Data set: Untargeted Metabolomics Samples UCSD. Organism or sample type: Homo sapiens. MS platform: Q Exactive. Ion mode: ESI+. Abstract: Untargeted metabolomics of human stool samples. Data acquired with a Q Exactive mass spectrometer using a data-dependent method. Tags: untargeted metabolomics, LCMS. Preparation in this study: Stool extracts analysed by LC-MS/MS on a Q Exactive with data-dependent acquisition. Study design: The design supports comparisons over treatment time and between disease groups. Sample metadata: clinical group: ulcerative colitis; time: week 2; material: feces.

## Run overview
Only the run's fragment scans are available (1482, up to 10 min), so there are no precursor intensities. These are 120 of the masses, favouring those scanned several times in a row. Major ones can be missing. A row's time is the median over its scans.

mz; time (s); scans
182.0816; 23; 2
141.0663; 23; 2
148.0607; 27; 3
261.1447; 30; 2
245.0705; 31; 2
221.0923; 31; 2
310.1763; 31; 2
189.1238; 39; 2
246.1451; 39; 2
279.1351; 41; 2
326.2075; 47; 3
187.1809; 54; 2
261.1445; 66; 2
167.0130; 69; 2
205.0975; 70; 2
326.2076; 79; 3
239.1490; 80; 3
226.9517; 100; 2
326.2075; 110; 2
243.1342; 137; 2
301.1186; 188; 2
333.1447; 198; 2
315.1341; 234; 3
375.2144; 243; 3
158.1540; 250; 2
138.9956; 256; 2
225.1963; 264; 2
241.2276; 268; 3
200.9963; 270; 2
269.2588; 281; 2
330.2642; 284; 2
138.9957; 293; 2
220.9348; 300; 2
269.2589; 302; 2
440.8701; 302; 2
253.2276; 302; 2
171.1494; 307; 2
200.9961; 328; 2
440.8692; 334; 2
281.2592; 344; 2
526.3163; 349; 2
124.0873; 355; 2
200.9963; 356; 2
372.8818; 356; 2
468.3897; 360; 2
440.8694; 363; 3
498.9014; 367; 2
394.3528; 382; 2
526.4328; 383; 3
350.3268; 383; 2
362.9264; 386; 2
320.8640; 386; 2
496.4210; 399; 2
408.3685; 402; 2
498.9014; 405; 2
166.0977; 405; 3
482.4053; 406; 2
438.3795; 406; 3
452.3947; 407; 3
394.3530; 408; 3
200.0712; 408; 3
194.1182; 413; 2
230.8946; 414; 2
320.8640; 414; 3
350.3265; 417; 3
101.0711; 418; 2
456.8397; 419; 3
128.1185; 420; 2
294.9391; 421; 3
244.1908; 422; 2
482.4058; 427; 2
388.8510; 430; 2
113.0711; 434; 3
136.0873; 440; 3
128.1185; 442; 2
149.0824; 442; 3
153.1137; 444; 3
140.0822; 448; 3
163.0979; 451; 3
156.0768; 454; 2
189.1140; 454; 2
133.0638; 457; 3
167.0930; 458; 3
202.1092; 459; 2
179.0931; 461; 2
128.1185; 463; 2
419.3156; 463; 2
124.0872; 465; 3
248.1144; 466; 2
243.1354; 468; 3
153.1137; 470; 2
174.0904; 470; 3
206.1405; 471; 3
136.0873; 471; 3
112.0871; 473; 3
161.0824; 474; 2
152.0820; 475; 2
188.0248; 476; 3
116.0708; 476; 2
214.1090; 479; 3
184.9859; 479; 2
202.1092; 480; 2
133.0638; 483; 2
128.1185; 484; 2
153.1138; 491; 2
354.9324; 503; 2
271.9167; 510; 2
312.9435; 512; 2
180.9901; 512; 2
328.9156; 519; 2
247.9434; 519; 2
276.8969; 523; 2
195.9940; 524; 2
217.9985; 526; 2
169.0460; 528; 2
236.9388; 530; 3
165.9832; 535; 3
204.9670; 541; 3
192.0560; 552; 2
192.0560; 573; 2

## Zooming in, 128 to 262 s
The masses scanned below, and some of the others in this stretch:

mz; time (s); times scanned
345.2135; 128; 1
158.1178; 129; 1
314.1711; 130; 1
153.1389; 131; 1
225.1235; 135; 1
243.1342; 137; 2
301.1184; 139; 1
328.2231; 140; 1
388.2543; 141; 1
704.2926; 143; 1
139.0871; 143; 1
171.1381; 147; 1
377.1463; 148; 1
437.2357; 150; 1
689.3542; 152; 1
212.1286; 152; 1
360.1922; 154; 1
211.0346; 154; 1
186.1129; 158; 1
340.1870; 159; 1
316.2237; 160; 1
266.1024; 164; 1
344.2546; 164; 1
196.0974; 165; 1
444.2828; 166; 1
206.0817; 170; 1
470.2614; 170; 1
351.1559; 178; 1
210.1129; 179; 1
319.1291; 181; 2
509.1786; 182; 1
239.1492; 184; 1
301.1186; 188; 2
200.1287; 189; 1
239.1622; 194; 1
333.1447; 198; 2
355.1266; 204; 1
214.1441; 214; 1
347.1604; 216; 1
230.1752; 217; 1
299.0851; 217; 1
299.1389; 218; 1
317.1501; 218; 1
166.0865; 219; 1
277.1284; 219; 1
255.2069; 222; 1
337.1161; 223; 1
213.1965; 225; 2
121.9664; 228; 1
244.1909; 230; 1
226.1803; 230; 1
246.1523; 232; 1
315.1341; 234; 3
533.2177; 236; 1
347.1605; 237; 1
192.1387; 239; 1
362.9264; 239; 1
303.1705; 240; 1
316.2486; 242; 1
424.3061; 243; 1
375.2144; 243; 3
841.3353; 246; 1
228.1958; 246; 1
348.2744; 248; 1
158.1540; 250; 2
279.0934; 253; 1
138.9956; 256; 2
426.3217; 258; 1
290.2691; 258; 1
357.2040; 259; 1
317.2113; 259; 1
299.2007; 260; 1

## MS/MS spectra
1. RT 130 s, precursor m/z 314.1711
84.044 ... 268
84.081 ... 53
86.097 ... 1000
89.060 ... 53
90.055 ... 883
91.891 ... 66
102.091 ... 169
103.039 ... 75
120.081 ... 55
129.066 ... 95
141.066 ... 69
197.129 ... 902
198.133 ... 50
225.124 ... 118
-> The ion is C14H24N3O5+.
Fragment ions:
  m/z 225.124 C11H17N2O3+ (loss of C3H7NO2)
  m/z 197.129 C10H17N2O2+
  m/z 141.066 C6H9N2O2+
  m/z 129.066 C5H9N2O2+
  m/z 120.081 C8H10N+
  m/z 103.039 C4H7O3+
  m/z 102.091 C5H12NO+
  m/z 90.055 C3H8NO2+
  m/z 89.060 C4H9O2+
  m/z 86.097 C5H12N+
  m/z 84.081 C5H10N+
  m/z 84.044 C4H6NO+

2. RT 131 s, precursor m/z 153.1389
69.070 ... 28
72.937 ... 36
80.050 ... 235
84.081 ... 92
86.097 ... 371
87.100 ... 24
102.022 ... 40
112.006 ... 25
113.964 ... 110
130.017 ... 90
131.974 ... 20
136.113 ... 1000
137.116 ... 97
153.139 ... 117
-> The ion is C9H17N2+. Possibly formed in the source.
Fragment ions:
  m/z 153.139 C9H17N2+ (precursor)
  m/z 136.113 C9H14N+ (loss of NH3)
  m/z 86.097 C5H12N+ (loss of C4H5N)
  m/z 84.081 C5H10N+ (loss of C4H7N)
  m/z 80.050 C5H6N+ (loss of C4H11N)

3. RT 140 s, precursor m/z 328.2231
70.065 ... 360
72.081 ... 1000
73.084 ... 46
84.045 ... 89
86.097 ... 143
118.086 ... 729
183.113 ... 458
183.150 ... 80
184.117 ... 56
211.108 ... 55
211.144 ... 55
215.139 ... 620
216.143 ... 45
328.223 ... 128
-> C16H30N3O4+; most likely C16H29N3O4 as [M+H]+. No structure assigned. Class: Carboxylic acids and derivatives.
Fragment ions:
  m/z 328.223 C16H30N3O4+ (precursor)
  m/z 215.139 C10H19N2O3+
  m/z 211.144 C11H19N2O2+
  m/z 211.108 C10H15N2O3+
  m/z 183.150 C10H19N2O+
  m/z 183.113 C9H15N2O2+
  m/z 118.086 C5H12NO2+
  m/z 86.097 C5H12N+
  m/z 84.045 C4H6NO+
  m/z 72.081 C4H10N+
  m/z 70.065 C4H8N+

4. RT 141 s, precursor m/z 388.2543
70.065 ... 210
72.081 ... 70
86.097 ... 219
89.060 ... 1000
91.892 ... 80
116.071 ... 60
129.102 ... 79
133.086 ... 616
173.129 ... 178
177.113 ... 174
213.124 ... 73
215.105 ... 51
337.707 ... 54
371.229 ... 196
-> The ion is C16H38NO9+. Class: Organooxygen compounds.
Fragment ions:
  m/z 371.229 C16H35O9+ (loss of NH3)
  m/z 177.113 C8H17O4+
  m/z 133.086 C6H13O3+
  m/z 89.060 C4H9O2+

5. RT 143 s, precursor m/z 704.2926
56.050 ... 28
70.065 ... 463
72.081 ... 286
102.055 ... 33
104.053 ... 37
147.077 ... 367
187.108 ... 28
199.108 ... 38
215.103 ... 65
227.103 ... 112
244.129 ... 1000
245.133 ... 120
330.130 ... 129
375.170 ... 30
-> The ion is C28H46N7O12S+. Class: Carboxylic acids and derivatives.
Fragment ions:
  m/z 330.130 C13H20N3O7+
  m/z 244.129 C10H18N3O4+
  m/z 227.103 C10H15N2O4+
  m/z 215.103 C9H15N2O4+
  m/z 147.077 C5H11N2O3+
  m/z 72.081 C4H10N+
  m/z 70.065 C4H8N+

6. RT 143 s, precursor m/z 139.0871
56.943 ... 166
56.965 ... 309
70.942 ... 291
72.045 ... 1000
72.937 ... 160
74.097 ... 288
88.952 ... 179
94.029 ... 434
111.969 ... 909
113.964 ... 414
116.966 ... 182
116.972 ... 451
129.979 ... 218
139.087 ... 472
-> Mass differences fit C2H7N to 94.029. Low-mass fragments fit 94.029 C5H4NO+, 74.097 C4H12N+, 72.045 C3H6NO+. No confident formula. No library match.

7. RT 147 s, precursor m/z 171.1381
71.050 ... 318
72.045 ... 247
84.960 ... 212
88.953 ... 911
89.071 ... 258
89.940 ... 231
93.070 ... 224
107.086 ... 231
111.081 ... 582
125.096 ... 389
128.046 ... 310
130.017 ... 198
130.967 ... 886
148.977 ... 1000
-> C10H19O2+; most likely C10H18O2 as [M+H]+. No structure assigned. Much of the strong signal is not assigned to this ion.

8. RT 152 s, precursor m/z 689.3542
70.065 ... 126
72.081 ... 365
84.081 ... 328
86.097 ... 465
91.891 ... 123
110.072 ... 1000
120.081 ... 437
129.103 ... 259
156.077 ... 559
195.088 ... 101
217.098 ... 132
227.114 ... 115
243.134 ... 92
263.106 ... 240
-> Low-mass fragments fit 156.077 C6H10N3O2+, 129.103 C6H13N2O+, 120.081 C8H10N+, 110.072 C5H8N3+, 86.097 C5H12N+, 84.081 C5H10N+, 72.081 C4H10N+, 70.065 C4H8N+. Commonly read as 120.081 (phenylalanine immonium), 110.072 (histidine immonium), 86.097 (leucine or isoleucine immonium), though other structures fit. No confident formula. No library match.

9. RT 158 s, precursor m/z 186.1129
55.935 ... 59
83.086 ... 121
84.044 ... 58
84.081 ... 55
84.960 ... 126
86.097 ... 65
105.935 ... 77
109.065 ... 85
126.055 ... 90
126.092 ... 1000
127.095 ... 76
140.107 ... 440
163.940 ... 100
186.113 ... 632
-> C9H16NO3+; most likely C9H15NO3 as [M+H]+. No structure assigned.
Fragment ions:
  m/z 186.113 C9H16NO3+ (precursor)
  m/z 140.107 C8H14NO+ (loss of CH2O2)
  m/z 126.092 C7H12NO+ (loss of C2H4O2)
  m/z 126.055 C6H8NO2+ (loss of C3H8O)
  m/z 109.065 C7H9O+ (loss of C2H7NO2)
  m/z 86.097 C5H12N+
  m/z 84.081 C5H10N+
  m/z 84.044 C4H6NO+
  m/z 83.086 C6H11+

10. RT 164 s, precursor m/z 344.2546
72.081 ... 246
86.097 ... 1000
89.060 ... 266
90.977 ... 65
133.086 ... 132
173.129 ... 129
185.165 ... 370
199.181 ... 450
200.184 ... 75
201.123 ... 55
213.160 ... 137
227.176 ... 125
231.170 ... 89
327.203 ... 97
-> C17H34N3O4+; most likely C17H33N3O4 as [M+H]+. No structure assigned. Class: Polypeptides.
Fragment ions:
  m/z 231.170 C11H23N2O3+
  m/z 227.176 C12H23N2O2+
  m/z 213.160 C11H21N2O2+
  m/z 201.123 C9H17N2O3+
  m/z 199.181 C11H23N2O+
  m/z 185.165 C10H21N2O+
  m/z 173.129 C8H17N2O2+
  m/z 86.097 C5H12N+
  m/z 72.081 C4H10N+

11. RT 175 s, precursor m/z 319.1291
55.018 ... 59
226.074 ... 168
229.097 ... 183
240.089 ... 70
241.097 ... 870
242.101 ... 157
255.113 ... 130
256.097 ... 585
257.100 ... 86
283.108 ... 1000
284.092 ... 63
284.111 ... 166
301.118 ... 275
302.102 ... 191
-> C16H19N2O5+; most likely C16H18N2O5 as [M+H]+. No structure assigned.
Fragment ions:
  m/z 302.102 C16H16NO5+ (loss of NH3)
  m/z 301.118 C16H17N2O4+ (loss of H2O)
  m/z 284.092 C16H14NO4+ (loss of H2O + NH3)
  m/z 283.108 C16H15N2O3+ (loss of 2 H2O)
  m/z 256.097 C15H14NO3+ (loss of CH5NO2)
  m/z 255.113 C15H15N2O2+ (loss of CH2O2 + H2O)
  m/z 241.097 C14H13N2O2+ (loss of C2H6O3)
  m/z 229.097 C13H13N2O2+ (loss of C3H6O3)
  m/z 226.074 C13H10N2O2+•
  m/z 55.018 C3H3O+
Structure candidates for C16H18N2O5 [M+H]+, most likely first:
  C=CC1=C(C)C(=O)NC1(O)C=C1NC(=O)C(CCC(=O)O)=C1C, p=0.19
  C=CC1=C(C)C(=O)NC1=CC1(O)NC(=O)C(CCC(=O)O)=C1C, p=0.08
  C=CC1=C(C)C(O)(C=C2NC(=O)C(CCC(=O)O)=C2C)NC1=O, p=0.06
  none of these, p=0.67

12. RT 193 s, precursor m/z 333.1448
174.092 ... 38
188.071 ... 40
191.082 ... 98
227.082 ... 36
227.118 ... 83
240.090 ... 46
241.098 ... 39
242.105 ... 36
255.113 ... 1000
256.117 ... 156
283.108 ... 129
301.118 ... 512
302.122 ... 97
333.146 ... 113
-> C17H21N2O5+; most likely C17H20N2O5 as [M+H]+. No structure assigned.
Fragment ions:
  m/z 333.146 C17H21N2O5+ (precursor)
  m/z 301.118 C16H17N2O4+ (loss of CH4O)
  m/z 283.108 C16H15N2O3+
  m/z 255.113 C15H15N2O2+ (loss of C2H6O3)
  m/z 227.118 C14H15N2O+
  m/z 191.082 C10H11N2O2+
  m/z 188.071 C11H10NO2+

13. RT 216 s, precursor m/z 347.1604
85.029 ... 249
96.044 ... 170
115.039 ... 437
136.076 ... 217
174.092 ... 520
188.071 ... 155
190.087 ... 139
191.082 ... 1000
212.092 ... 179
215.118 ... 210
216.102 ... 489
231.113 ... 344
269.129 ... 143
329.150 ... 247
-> Ion formula probably C18H23N2O5+.
Fragment ions:
  m/z 329.150 C18H21N2O4+ (loss of H2O)
  m/z 269.129 C16H17N2O2+ (loss of C2H6O3)
  m/z 231.113 C13H15N2O2+
  m/z 216.102 C13H14NO2+
  m/z 215.118 C13H15N2O+
  m/z 212.092 C10H14NO4+
  m/z 191.082 C10H11N2O2+
  m/z 190.087 C11H12NO2+
  m/z 188.071 C11H10NO2+
  m/z 174.092 C11H12NO+
  m/z 136.076 C8H10NO+
  m/z 115.039 C5H7O3+
  m/z 96.044 C5H6NO+
  m/z 85.029 C4H5O2+

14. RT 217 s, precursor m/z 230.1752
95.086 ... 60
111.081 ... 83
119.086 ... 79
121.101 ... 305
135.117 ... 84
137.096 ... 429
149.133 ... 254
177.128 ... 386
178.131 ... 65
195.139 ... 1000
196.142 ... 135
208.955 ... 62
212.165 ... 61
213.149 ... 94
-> C12H24NO3+; most likely C12H20O3 as [M+NH4]+. No structure assigned. Class: Lactones.
Fragment ions:
  m/z 213.149 C12H21O3+ (loss of NH3)
  m/z 212.165 C12H22NO2+ (loss of H2O)
  m/z 195.139 C12H19O2+ (loss of H2O + NH3)
  m/z 177.128 C12H17O+ (loss of 2 H2O + NH3)
  m/z 149.133 C11H17+
  m/z 137.096 C9H13O+
  m/z 135.117 C10H15+
  m/z 121.101 C9H13+
  m/z 119.086 C9H11+
  m/z 111.081 C7H11O+
  m/z 95.086 C7H11+

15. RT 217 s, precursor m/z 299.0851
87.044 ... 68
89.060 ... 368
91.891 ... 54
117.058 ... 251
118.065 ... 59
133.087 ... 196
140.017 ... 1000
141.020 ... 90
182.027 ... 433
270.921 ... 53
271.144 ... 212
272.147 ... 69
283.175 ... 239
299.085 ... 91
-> Low-mass fragments fit 133.087 C6H13O3+, 118.065 C8H8N+, 89.060 C4H9O2+, 87.044 C4H7O2+. Commonly read as 133.087 (polyethylene glycol unit), 89.060 (polyethylene glycol unit), though other structures fit. No confident formula. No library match.

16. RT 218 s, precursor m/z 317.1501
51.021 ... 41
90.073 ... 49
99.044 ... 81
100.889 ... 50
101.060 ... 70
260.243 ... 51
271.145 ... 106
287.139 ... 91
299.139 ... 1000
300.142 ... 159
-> Ion formula probably C17H21N2O4+.
Fragment ions:
  m/z 299.139 C17H19N2O3+ (loss of H2O)
  m/z 287.139 C16H19N2O3+ (loss of CH2O)
  m/z 271.145 C16H19N2O2+ (loss of CH2O2)
  m/z 101.060 C5H9O2+
  m/z 99.044 C5H7O2+

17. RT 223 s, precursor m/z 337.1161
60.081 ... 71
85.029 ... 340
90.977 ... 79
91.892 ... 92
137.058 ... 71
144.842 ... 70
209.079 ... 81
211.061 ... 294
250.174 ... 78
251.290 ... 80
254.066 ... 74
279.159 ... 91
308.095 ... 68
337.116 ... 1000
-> C17H18N2NaO4+; most likely C17H18N2O4 as [M+Na]+. No structure assigned. This ion alone may not settle the call.
Fragment ions:
  m/z 337.116 C17H18N2NaO4+ (precursor)
  m/z 254.066 C12H11N2NaO3+•
  m/z 211.061 C11H10NNaO2+•
  m/z 209.079 C9H14NaO4+
  m/z 137.058 C6H10NaO2+
  m/z 85.029 C4H5O2+
  m/z 60.081 C3H10N+

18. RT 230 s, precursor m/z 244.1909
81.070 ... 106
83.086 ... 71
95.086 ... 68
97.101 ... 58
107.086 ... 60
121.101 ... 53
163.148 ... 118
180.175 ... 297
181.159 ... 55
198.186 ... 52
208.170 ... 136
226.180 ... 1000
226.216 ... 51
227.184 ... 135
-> C13H26NO3+; most likely C13H25NO3 as [M+H]+. No structure assigned. Class: Fatty Acyls.
Fragment ions:
  m/z 226.180 C13H24NO2+ (loss of H2O)
  m/z 208.170 C13H22NO+ (loss of 2 H2O)
  m/z 198.186 C12H24NO+ (loss of CH2O2)
  m/z 181.159 C12H21O+ (loss of CH5NO2)
  m/z 180.175 C12H22N+ (loss of CH2O2 + H2O)
  m/z 163.148 C12H19+
  m/z 121.101 C9H13+
  m/z 107.086 C8H11+
  m/z 97.101 C7H13+
  m/z 95.086 C7H11+
  m/z 83.086 C6H11+
  m/z 81.070 C6H9+
Structure candidates for C13H25NO3 [M+H]+, most likely first:
  13-amino-13-oxotridecanoic acid, NC(=O)CCCCCCCCCCCC(=O)O (in silico), p=0.21
  none of these, p=0.79

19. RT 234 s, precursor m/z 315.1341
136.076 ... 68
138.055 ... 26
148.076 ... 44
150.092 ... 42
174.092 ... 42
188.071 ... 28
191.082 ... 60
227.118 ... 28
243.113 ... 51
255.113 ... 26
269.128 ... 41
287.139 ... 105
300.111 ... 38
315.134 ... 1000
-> C17H19N2O4+; most likely C17H18N2O4 as [M+H]+. No structure assigned.
Fragment ions:
  m/z 315.134 C17H19N2O4+ (precursor)
  m/z 300.111 C16H16N2O4+•
  m/z 287.139 C16H19N2O3+ (loss of CO)
  m/z 269.128 C16H17N2O2+ (loss of CH2O2)
  m/z 255.113 C15H15N2O2+ (loss of C2H4O2)
  m/z 243.113 C14H15N2O2+ (loss of C3H4O2)
  m/z 227.118 C14H15N2O+ (loss of C3H4O3)
  m/z 191.082 C10H11N2O2+
  m/z 188.071 C11H10NO2+
  m/z 174.092 C11H12NO+
  m/z 150.092 C9H12NO+
  m/z 148.076 C9H10NO+
  m/z 138.055 C7H8NO2+
  m/z 136.076 C8H10NO+

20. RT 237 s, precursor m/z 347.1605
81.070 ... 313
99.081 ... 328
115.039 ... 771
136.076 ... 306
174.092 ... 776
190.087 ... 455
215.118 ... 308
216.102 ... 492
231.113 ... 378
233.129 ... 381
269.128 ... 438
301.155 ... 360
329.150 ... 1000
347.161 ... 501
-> C18H23N2O5+; most likely C18H22N2O5 as [M+H]+. No structure assigned.
Fragment ions:
  m/z 347.161 C18H23N2O5+ (precursor)
  m/z 329.150 C18H21N2O4+ (loss of H2O)
  m/z 301.155 C17H21N2O3+ (loss of CH2O2)
  m/z 269.128 C16H17N2O2+ (loss of C2H6O3)
  m/z 233.129 C13H17N2O2+
  m/z 231.113 C13H15N2O2+
  m/z 216.102 C13H14NO2+
  m/z 215.118 C13H15N2O+
  m/z 190.087 C11H12NO2+
  m/z 174.092 C11H12NO+
  m/z 136.076 C8H10NO+
  m/z 115.039 C5H7O3+
  m/z 99.081 C6H11O+
  m/z 81.070 C6H9+

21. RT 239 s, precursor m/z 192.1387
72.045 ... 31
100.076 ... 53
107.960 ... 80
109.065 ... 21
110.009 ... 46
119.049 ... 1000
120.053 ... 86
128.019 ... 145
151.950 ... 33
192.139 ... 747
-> The ion is C12H18NO+. Class: Benzene and substituted derivatives.
Fragment ions:
  m/z 192.139 C12H18NO+ (precursor)
  m/z 119.049 C8H7O+ (loss of C4H11N)
  m/z 100.076 C5H10NO+ (loss of C7H8)

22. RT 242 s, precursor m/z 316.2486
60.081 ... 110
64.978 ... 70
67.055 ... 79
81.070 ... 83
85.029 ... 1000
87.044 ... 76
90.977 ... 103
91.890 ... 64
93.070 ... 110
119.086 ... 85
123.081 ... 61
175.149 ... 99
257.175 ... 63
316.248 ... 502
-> [M+H]+ of CAR 10:0, C17H33NO4 (rule-based lipid annotation).
Fragment ions:
  m/z 316.248 C17H34NO4+ (precursor)
  m/z 257.175 C14H25O4+ (loss of C3H9N)
  m/z 123.081 C8H11O+
  m/z 119.086 C9H11+
  m/z 93.070 C7H9+
  m/z 87.044 C4H7O2+
  m/z 85.029 C4H5O2+
  m/z 81.070 C6H9+
  m/z 67.055 C5H7+
  m/z 60.081 C3H10N+

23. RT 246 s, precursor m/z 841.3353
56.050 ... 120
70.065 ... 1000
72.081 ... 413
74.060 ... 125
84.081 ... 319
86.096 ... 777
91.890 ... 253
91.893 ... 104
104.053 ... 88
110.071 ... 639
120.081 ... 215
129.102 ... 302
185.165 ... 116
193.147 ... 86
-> Low-mass fragments fit 129.102 C6H13N2O+, 120.081 C8H10N+, 110.071 C5H8N3+, 86.096 C5H12N+, 84.081 C5H10N+, 74.060 C3H8NO+, 72.081 C4H10N+, 70.065 C4H8N+, 56.050 C3H6N+. Commonly read as 120.081 (phenylalanine immonium), 110.071 (histidine immonium), 86.096 (leucine or isoleucine immonium), though other structures fit. No confident formula. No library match.

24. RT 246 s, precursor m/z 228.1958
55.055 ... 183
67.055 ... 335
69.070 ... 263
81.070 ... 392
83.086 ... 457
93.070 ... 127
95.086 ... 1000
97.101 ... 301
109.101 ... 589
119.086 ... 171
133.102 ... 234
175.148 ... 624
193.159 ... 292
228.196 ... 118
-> The ion is C13H26NO2+. Class: Fatty Acyls.
Fragment ions:
  m/z 228.196 C13H26NO2+ (precursor)
  m/z 193.159 C13H21O+ (loss of H2O + NH3)
  m/z 175.148 C13H19+ (loss of 2 H2O + NH3)
  m/z 133.102 C10H13+
  m/z 119.086 C9H11+
  m/z 109.101 C8H13+
  m/z 97.101 C7H13+
  m/z 95.086 C7H11+
  m/z 93.070 C7H9+
  m/z 83.086 C6H11+
  m/z 81.070 C6H9+
  m/z 69.070 C5H9+
  m/z 67.055 C5H7+
  m/z 55.055 C4H7+

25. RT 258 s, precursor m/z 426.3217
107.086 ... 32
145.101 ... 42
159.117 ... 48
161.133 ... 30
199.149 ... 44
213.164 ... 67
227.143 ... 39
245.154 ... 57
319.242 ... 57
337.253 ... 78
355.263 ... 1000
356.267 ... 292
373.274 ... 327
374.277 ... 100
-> [M+NH4]+, C24H40O5, CC(CCC(=O)O)C1CCC2C3C(O)CC4CC(O)CCC4(C)C3CC(O)C12C, cholic acid [level 2]. Belongs to Lipids and lipid-like molecules > Steroids and steroid derivatives.
Fragment ions:
  m/z 373.274 C24H37O3+ (loss of 2 H2O + NH3)
  m/z 355.263 C24H35O2+
  m/z 337.253 C24H33O+
  m/z 227.143 C16H19O+
  m/z 213.164 C16H21+
  m/z 199.149 C15H19+
  m/z 161.133 C12H17+
  m/z 159.117 C12H15+
  m/z 145.101 C11H13+
  m/z 107.086 C8H11+

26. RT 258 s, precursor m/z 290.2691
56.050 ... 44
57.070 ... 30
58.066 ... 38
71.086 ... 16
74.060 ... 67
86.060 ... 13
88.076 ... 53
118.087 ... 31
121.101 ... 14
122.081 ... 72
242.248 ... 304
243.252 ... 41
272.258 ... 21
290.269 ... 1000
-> The ion is C16H36NO3+. Class: Organonitrogen compounds.
Fragment ions:
  m/z 290.269 C16H36NO3+ (precursor)
  m/z 272.258 C16H34NO2+ (loss of H2O)
  m/z 242.248 C15H32NO+ (loss of CH4O2)
  m/z 122.081 C4H12NO3+
  m/z 121.101 C9H13+
  m/z 118.087 C5H12NO2+
  m/z 88.076 C4H10NO+
  m/z 86.060 C4H8NO+
  m/z 74.060 C3H8NO+
  m/z 71.086 C5H11+
  m/z 58.066 C3H8N+
  m/z 57.070 C4H9+
  m/z 56.050 C3H6N+

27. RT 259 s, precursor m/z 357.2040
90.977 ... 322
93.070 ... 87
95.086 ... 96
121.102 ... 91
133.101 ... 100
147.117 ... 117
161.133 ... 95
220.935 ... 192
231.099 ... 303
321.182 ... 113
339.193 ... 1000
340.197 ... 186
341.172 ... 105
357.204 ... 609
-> C20H30NaO4+; most likely C20H30O4 as [M+Na]+. No structure assigned.
Fragment ions:
  m/z 357.204 C20H30NaO4+ (precursor)
  m/z 341.172 C19H26NaO4+ (loss of CH4)
  m/z 339.193 C20H28NaO3+ (loss of H2O)
  m/z 231.099 C12H16NaO3+
  m/z 161.133 C12H17+
  m/z 147.117 C11H15+
  m/z 133.101 C10H13+
  m/z 121.102 C9H13+
  m/z 95.086 C7H11+
  m/z 93.070 C7H9+
Structure candidates for C20H30O4 [M+Na]+, most likely first:
  Prostaglandin J2, CCCCCC(O)C=CC1C(=O)C=CC1CC=CCCCC(=O)O, p=0.09
  PGE2 1,15-lactone, CCCCCC1C=CC2C(O)CC(=O)C2CC=CCCCC(=O)O1, p=0.06
  none of these, p=0.85

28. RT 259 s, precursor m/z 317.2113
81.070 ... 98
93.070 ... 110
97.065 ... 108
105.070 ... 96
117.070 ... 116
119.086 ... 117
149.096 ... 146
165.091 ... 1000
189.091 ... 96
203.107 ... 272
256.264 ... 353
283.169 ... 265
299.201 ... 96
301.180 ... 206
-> The ion is C20H29O3+.
Fragment ions:
  m/z 301.180 C19H25O3+ (loss of CH4)
  m/z 299.201 C20H27O2+ (loss of H2O)
  m/z 283.169 C19H23O2+
  m/z 203.107 C13H15O2+
  m/z 189.091 C12H13O2+
  m/z 165.091 C10H13O2+
  m/z 149.096 C10H13O+
  m/z 119.086 C9H11+
  m/z 117.070 C9H9+
  m/z 105.070 C8H9+
  m/z 97.065 C6H9O+
  m/z 93.070 C7H9+
  m/z 81.070 C6H9+
Structure candidates for C20H28O3 [M+H]+, most likely first:
  CC(C)(O)c1ccc2c(c1)CCC1C(C)(C(=O)O)CCCC21C, p=0.21
  12-hydroxy-kaura-9(11),16-dien-18-oic acid, C=C1CC23CCC4C(C)(C(=O)O)CCCC4(C)C2=CC(O)C1C3, p=0.10
  CC(C)c1ccc2c(c1)C(O)CC1C(C)(C(=O)O)CCCC21C, p=0.06
  hydroxyretinoate, CC(C=CC1=C(C)C(O)CCC1(C)C)=CC=CC(C)=CC(=O)O, p=0.05
  C=C1C(=O)C23CCC4C(C)(C(=O)O)CCCC4(C)C2CCC1C3, p=0.03
  none of these, p=0.55

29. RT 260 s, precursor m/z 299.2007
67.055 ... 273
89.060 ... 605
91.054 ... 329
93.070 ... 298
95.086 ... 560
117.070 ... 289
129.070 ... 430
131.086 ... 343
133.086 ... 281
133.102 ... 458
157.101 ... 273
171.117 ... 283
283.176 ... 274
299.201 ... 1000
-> The ion is C20H27O2+.
Fragment ions:
  m/z 299.201 C20H27O2+ (precursor)
  m/z 171.117 C13H15+
  m/z 157.101 C12H13+
  m/z 133.102 C10H13+
  m/z 131.086 C10H11+
  m/z 129.070 C10H9+
  m/z 117.070 C9H9+
  m/z 95.086 C7H11+
  m/z 93.070 C7H9+
  m/z 91.054 C7H7+
  m/z 67.055 C5H7+

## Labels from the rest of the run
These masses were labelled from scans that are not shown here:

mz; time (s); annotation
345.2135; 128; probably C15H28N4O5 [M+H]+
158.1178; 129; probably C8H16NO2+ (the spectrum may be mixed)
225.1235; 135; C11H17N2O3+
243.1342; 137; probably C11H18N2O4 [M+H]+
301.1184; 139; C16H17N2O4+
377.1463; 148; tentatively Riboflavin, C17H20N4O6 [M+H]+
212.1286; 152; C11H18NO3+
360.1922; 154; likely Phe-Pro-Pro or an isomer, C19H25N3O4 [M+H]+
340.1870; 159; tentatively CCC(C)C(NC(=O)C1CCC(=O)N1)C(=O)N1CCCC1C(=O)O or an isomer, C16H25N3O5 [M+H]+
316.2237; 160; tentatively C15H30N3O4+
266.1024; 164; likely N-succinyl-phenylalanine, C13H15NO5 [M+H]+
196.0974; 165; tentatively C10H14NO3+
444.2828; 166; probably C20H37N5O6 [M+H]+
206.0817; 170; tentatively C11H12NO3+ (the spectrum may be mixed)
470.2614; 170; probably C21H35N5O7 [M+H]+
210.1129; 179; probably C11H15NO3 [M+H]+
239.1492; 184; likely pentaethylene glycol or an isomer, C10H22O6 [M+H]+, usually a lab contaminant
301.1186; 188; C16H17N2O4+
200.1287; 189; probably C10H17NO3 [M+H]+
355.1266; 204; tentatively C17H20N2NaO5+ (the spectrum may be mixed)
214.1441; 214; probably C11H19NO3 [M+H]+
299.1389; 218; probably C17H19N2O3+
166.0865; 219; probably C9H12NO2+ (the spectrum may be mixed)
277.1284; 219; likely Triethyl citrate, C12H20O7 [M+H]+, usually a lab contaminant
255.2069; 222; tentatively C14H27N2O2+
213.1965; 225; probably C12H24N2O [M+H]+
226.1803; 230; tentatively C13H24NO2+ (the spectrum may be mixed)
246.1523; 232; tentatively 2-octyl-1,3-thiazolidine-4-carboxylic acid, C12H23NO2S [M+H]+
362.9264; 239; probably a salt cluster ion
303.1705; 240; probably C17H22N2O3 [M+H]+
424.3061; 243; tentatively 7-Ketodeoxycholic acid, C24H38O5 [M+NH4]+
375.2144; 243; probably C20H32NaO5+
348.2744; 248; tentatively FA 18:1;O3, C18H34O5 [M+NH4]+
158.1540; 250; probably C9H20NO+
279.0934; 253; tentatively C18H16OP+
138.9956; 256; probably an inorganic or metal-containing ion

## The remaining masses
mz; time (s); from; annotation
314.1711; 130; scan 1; C14H24N3O5+
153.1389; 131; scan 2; C9H17N2+
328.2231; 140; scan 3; probably C16H29N3O4 [M+H]+
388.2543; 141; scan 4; C16H38NO9+
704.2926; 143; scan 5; C28H46N7O12S+
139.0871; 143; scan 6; no label
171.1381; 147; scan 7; probably C10H18O2 [M+H]+ (the spectrum may be mixed)
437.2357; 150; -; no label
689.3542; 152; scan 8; no label
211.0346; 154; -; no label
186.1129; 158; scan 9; probably C9H15NO3 [M+H]+
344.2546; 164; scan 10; probably C17H33N3O4 [M+H]+
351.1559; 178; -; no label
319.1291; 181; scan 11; probably C16H18N2O5 [M+H]+
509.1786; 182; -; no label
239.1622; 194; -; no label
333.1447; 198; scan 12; probably C17H20N2O5 [M+H]+
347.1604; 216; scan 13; tentatively C18H23N2O5+
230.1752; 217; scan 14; probably C12H20O3 [M+NH4]+
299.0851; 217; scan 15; no label
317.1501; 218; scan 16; tentatively C17H21N2O4+
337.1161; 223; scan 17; probably C17H18N2O4 [M+Na]+
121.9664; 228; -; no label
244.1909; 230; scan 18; probably C13H25NO3 [M+H]+
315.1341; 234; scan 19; probably C17H18N2O4 [M+H]+
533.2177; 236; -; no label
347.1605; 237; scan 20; probably C18H22N2O5 [M+H]+
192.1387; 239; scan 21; C12H18NO+
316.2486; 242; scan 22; CAR 10:0, C17H33NO4 [M+H]+
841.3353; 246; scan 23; no label
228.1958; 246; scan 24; C13H26NO2+
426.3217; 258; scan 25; putatively cholic acid, C24H40O5 [M+NH4]+
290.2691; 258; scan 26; C16H36NO3+
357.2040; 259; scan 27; probably C20H30O4 [M+Na]+
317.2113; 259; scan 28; C20H29O3+
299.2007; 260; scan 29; C20H27O2+